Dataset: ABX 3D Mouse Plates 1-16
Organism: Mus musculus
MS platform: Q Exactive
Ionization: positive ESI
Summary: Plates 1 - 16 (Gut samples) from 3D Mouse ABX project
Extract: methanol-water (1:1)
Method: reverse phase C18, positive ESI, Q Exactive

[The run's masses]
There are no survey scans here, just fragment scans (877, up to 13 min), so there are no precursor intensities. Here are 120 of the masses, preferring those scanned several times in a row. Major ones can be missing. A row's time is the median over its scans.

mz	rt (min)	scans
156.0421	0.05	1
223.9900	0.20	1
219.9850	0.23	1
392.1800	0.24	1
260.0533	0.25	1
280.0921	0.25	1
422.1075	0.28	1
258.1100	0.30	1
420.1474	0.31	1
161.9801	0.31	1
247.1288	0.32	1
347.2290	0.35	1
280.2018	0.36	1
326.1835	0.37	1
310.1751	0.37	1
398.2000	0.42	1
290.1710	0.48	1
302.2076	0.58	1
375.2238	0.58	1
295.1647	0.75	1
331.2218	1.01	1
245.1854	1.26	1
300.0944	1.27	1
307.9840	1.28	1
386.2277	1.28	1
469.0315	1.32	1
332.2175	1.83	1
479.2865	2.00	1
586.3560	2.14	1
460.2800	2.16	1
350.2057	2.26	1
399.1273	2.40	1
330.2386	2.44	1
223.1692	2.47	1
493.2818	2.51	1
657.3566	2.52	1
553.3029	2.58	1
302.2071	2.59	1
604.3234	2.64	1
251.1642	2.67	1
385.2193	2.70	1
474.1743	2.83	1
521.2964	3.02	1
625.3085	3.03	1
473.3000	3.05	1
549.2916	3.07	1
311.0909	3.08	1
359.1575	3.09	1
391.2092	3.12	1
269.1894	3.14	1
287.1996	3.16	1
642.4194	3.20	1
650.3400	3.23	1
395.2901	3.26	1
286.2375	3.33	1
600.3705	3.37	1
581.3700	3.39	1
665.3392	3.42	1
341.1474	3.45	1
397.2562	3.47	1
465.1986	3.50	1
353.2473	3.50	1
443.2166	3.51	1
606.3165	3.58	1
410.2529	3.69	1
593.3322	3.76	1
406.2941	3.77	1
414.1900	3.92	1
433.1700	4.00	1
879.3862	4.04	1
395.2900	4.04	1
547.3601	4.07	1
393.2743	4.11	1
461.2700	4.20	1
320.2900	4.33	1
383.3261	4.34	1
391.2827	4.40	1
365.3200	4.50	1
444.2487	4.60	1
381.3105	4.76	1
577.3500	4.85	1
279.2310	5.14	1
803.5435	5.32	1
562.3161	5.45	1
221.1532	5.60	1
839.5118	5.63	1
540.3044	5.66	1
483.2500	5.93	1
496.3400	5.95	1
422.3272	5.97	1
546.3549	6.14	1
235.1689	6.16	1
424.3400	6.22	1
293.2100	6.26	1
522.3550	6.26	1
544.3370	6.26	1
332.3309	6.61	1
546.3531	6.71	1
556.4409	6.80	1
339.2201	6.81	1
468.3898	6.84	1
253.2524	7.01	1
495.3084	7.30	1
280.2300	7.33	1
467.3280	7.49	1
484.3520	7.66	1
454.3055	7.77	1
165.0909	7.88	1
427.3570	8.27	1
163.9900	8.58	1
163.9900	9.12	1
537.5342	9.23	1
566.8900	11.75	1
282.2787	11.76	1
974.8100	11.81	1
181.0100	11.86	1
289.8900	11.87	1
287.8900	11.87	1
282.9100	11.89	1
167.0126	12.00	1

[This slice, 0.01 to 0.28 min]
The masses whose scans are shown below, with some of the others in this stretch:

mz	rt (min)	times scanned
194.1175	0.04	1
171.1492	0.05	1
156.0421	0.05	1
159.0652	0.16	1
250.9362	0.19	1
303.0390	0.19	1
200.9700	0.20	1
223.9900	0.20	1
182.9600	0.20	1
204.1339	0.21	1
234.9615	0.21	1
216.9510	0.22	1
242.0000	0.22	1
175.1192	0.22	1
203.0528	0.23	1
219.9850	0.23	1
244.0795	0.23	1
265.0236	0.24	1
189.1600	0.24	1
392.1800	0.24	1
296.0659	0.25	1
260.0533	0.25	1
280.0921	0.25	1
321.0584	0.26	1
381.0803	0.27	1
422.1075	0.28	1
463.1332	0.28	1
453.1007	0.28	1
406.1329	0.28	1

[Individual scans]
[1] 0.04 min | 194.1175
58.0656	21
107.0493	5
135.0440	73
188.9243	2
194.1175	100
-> Tentatively (4-carboxyphenyl)methyl-trimethylazanium, C[N+](C)(C)Cc1ccc(C(=O)O)cc1 (C11H16NO2, [M]+).
Possible structures for C11H16NO2 [M]+ (probability): (4-carboxyphenyl)methyl-trimethylazanium, C[N+](C)(C)Cc1ccc(C(=O)O)cc1 58% | (3-carboxyphenyl)methyl-trimethylazanium, C[N+](C)(C)Cc1cccc(C(=O)O)c1 6% | none of these 36%
Annotated peaks: 58.0656 = C3H8N+ | 107.0493 = C7H7O+ (C4H9NO lost) | 135.0440 = C8H7O2+ (C3H9N lost) | 194.1175 = C11H16NO2+ (precursor)

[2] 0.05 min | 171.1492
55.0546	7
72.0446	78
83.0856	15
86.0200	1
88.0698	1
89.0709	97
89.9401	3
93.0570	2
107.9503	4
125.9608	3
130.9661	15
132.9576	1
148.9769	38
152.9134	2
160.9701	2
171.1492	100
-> Tentatively 3-Cyclohexyl-1,1-dimethylurea, CN(C)C(=O)NC1CCCCC1 or a related isomer (C9H18N2O, [M+H]+).
Possible structures for C9H18N2O [M+H]+ (probability): 3-Cyclohexyl-1,1-dimethylurea, CN(C)C(=O)NC1CCCCC1 35% | none of these 65%
Annotated peaks: 55.0546 = C4H7+ | 72.0446 = C3H6NO+ (C6H13N lost) | 83.0856 = C6H11+ (C3H8N2O lost) | 89.0709 = C3H9N2O+ (C6H10 lost) | 171.1492 = C9H19N2O+ (precursor)

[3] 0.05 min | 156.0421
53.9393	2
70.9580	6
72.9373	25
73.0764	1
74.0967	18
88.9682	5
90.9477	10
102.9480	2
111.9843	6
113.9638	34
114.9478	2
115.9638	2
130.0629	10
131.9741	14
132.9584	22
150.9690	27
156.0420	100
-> Likely inorganic or metal-containing ion. This scan alone may not settle the call.

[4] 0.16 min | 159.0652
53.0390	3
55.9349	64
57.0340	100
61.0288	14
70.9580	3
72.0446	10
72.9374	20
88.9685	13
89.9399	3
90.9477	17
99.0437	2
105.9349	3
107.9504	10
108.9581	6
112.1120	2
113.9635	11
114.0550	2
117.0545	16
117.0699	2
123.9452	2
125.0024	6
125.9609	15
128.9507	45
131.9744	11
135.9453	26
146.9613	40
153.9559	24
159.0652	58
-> Tentative composition C7H11O4+. Some main peaks are unassigned, so the spectrum may be mixed.

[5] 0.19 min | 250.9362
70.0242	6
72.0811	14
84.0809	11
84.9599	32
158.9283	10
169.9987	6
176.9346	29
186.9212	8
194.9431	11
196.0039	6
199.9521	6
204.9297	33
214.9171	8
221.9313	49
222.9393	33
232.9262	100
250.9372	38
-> Likely inorganic or metal-containing ion.

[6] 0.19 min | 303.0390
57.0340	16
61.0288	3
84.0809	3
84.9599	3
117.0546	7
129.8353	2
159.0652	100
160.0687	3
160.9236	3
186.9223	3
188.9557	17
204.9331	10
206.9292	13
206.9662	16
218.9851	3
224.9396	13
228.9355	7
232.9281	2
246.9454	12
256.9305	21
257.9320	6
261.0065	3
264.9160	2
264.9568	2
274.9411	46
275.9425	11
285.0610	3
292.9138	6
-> Likely inorganic or metal-containing ion. This scan alone may not settle the call.

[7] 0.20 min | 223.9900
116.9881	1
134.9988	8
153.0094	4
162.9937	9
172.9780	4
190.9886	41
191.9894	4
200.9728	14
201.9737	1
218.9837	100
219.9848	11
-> Likely metal adduct ion.

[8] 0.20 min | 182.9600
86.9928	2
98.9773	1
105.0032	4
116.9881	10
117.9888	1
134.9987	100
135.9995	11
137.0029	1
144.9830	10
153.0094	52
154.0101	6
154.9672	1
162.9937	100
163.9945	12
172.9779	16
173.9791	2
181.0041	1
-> Reads as calcium adduct ion (CaC6H2NO2Na+).

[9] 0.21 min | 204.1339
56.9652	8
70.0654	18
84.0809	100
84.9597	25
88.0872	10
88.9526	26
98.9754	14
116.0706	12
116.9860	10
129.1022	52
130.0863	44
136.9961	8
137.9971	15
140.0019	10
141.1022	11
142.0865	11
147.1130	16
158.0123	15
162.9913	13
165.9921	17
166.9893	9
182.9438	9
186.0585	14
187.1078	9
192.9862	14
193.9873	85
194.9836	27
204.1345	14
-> Tentatively GK dipeptide, NCCCCC(NC(=O)CN)C(=O)O or a related isomer (C8H17N3O3, [M+H]+).

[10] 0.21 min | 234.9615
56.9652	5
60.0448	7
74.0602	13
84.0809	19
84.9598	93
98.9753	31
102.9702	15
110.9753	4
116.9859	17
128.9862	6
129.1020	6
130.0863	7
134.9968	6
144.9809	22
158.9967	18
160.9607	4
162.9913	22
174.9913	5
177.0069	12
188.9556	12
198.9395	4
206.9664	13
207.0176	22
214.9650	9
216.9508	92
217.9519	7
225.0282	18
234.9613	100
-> Reads as calcium adduct ion (CaC8H5NO3S+).

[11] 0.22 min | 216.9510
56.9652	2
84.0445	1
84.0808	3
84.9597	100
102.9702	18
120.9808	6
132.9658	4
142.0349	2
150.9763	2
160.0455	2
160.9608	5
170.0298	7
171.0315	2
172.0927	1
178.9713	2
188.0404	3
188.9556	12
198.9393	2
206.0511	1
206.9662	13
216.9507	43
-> Likely inorganic or metal-containing ion.

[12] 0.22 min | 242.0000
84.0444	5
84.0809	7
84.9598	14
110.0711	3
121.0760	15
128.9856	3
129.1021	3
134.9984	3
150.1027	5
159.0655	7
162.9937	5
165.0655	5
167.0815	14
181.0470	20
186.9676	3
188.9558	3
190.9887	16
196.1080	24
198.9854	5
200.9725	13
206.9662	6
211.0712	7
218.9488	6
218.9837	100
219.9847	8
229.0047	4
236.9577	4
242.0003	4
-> Likely inorganic or metal-containing ion. This scan alone may not settle the call.

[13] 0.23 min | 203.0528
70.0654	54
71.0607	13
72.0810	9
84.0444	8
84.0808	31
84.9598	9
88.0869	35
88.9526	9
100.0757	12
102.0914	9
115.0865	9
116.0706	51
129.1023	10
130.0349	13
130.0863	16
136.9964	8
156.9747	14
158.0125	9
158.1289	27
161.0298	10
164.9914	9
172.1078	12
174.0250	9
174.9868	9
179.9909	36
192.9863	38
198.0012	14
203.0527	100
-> Fragments with one fitting formula: 84.0444 C4H6NO+, 71.0607 C3H7N2+. Commonly read as 84.0444 (glutamate or glutamine fragment), though other structures fit.

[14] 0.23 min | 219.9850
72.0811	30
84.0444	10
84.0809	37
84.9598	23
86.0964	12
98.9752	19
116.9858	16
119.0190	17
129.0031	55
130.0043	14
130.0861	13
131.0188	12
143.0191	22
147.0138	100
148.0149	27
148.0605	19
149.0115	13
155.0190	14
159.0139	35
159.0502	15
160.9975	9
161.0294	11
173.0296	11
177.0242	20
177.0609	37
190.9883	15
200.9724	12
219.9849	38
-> Not annotated.

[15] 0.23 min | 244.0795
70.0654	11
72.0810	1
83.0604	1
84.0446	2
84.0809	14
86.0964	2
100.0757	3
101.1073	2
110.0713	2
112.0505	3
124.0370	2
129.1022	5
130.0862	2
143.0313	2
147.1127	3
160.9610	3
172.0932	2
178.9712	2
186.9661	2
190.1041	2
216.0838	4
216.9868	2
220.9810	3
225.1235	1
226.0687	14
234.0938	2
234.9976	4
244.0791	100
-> Likely formula C8H15NO6 ([M+Na]+, ion C8H15NNaO6+). This scan alone may not settle the call.
Possible structures for C8H15NO6 [M+Na]+ (probability): N-acetylglucosamine, CC(=O)NC1C(O)OC(CO)C(O)C1O 20% | CN(C=O)C1C(O)OC(CO)C(O)C1O 11% | N-Acetyl-D-Mannosamine, CC(=O)NC(C=O)C(O)C(O)C(O)CO 7% | none of these 62%
Annotated peaks: 70.0654 = C4H8N+ | 72.0810 = C4H10N+ | 84.0446 = C4H6NO+ | 84.0809 = C5H10N+ | 86.0964 = C5H12N+ | 100.0757 = C5H10NO+ | 124.0370 = C4H7NNaO2+ | 130.0862 = C6H12NO2+ | 143.0313 = C4H8NaO4+ | 216.0838 = C7H15NNaO5+ (CO lost) | 226.0687 = C8H13NNaO5+ (H2O lost) | 244.0791 = C8H15NNaO6+ (precursor)

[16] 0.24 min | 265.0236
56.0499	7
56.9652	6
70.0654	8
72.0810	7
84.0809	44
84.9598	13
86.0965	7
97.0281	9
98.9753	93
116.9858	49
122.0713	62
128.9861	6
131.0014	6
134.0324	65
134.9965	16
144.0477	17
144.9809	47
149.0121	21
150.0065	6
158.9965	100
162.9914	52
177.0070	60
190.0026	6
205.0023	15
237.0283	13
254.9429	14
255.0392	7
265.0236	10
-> Reads as calcium adduct ion (CaC7H13O8+).

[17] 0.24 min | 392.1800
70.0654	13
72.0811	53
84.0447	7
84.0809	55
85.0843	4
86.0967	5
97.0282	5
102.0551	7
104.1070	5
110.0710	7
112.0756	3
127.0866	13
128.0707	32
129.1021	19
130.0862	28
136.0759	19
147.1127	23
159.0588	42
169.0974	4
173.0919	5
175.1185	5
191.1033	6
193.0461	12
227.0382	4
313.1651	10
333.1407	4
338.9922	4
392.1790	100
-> Fragments with one fitting formula: 173.0919 C7H13N2O3+, 169.0974 C8H13N2O2+, 147.1127 C6H15N2O2+, 136.0759 C8H10NO+, 130.0862 C6H12NO2+, 129.1021 C6H13N2O+, 128.0707 C6H10NO2+, 127.0866 C6H11N2O+, 112.0756 C6H10NO+, 110.0710 C5H8N3+, 104.1070 C5H14NO+, 102.0551 C4H8NO2+, 86.0967 C5H12N+, 84.0809 C5H10N+, 84.0447 C4H6NO+, 72.0811 C4H10N+, 70.0654 C4H8N+. Commonly read as 136.0759 (tyrosine immonium), 84.0809 (lysine or pipecolate immonium), 70.0654 (proline immonium), though other structures fit.

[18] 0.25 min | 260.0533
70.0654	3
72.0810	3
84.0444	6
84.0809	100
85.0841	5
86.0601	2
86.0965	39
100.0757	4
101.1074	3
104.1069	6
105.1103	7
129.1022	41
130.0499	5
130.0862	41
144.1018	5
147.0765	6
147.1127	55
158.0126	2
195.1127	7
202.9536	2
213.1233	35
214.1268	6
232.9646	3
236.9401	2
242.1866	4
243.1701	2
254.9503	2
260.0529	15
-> Appears at about the same time as scan 15, and the two masses fit one molecule, C8H15NO6, as [M+Na]+ there and [M+K]+ here. From this scan alone: Fragments with one fitting formula: 104.1069 C5H14NO+, 84.0444 C4H6NO+.

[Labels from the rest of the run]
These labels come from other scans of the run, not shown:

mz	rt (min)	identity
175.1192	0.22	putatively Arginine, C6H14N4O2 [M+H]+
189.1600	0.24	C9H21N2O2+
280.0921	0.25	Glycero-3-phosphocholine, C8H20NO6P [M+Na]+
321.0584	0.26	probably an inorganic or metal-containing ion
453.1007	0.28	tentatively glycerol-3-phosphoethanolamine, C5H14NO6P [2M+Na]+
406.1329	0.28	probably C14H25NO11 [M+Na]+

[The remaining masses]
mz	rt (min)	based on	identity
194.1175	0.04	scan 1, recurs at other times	tentatively (4-carboxyphenyl)methyl-trimethylazanium, C11H16NO2 [M]+, usually a lab contaminant (perhaps background, or a peak's tail)
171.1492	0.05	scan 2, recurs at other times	tentatively 3-Cyclohexyl-1,1-dimethylurea or an isomer, C9H18N2O [M+H]+ (perhaps background, or a peak's tail)
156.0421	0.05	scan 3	probably an inorganic or metal-containing ion
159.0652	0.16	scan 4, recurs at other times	tentatively C7H11O4+ (the spectrum may be mixed) (perhaps background, or a peak's tail)
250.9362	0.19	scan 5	probably an inorganic or metal-containing ion
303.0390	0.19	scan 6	probably an inorganic or metal-containing ion
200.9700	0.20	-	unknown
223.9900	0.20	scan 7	probably a metal adduct ion
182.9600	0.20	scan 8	probably a calcium adduct ion
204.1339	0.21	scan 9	tentatively GK dipeptide or an isomer, C8H17N3O3 [M+H]+
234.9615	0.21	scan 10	probably a calcium adduct ion
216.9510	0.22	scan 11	probably an inorganic or metal-containing ion
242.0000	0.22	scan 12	probably an inorganic or metal-containing ion
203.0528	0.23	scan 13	unknown
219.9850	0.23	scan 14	unknown
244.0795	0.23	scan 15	probably C8H15NO6 [M+Na]+
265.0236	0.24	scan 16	probably a calcium adduct ion
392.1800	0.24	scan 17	unknown
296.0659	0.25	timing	probably [M+K]+ of the molecule that gives 280.0921 (Glycero-3-phosphocholine)
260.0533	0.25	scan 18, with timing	probably [M+K]+ of the molecule that gives 244.0795 (C8H15NO6)
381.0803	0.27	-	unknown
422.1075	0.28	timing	probably [M+K]+ of the molecule that gives 406.1329 (C14H25NO11)
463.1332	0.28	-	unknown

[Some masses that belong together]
- At 0.23 min, 2 masses probably come from one molecule, C8H15NO6: 244.0795 [M+Na]+ and 260.0533 [M+K]+.
- At 0.25 min, 2 masses probably come from one molecule, Glycero-3-phosphocholine (C8H20NO6P): 280.0921 [M+Na]+ and 296.0659 [M+K]+.
- At 0.28 min, 2 masses probably come from one molecule, C14H25NO11: 406.1329 [M+Na]+ and 422.1075 [M+K]+.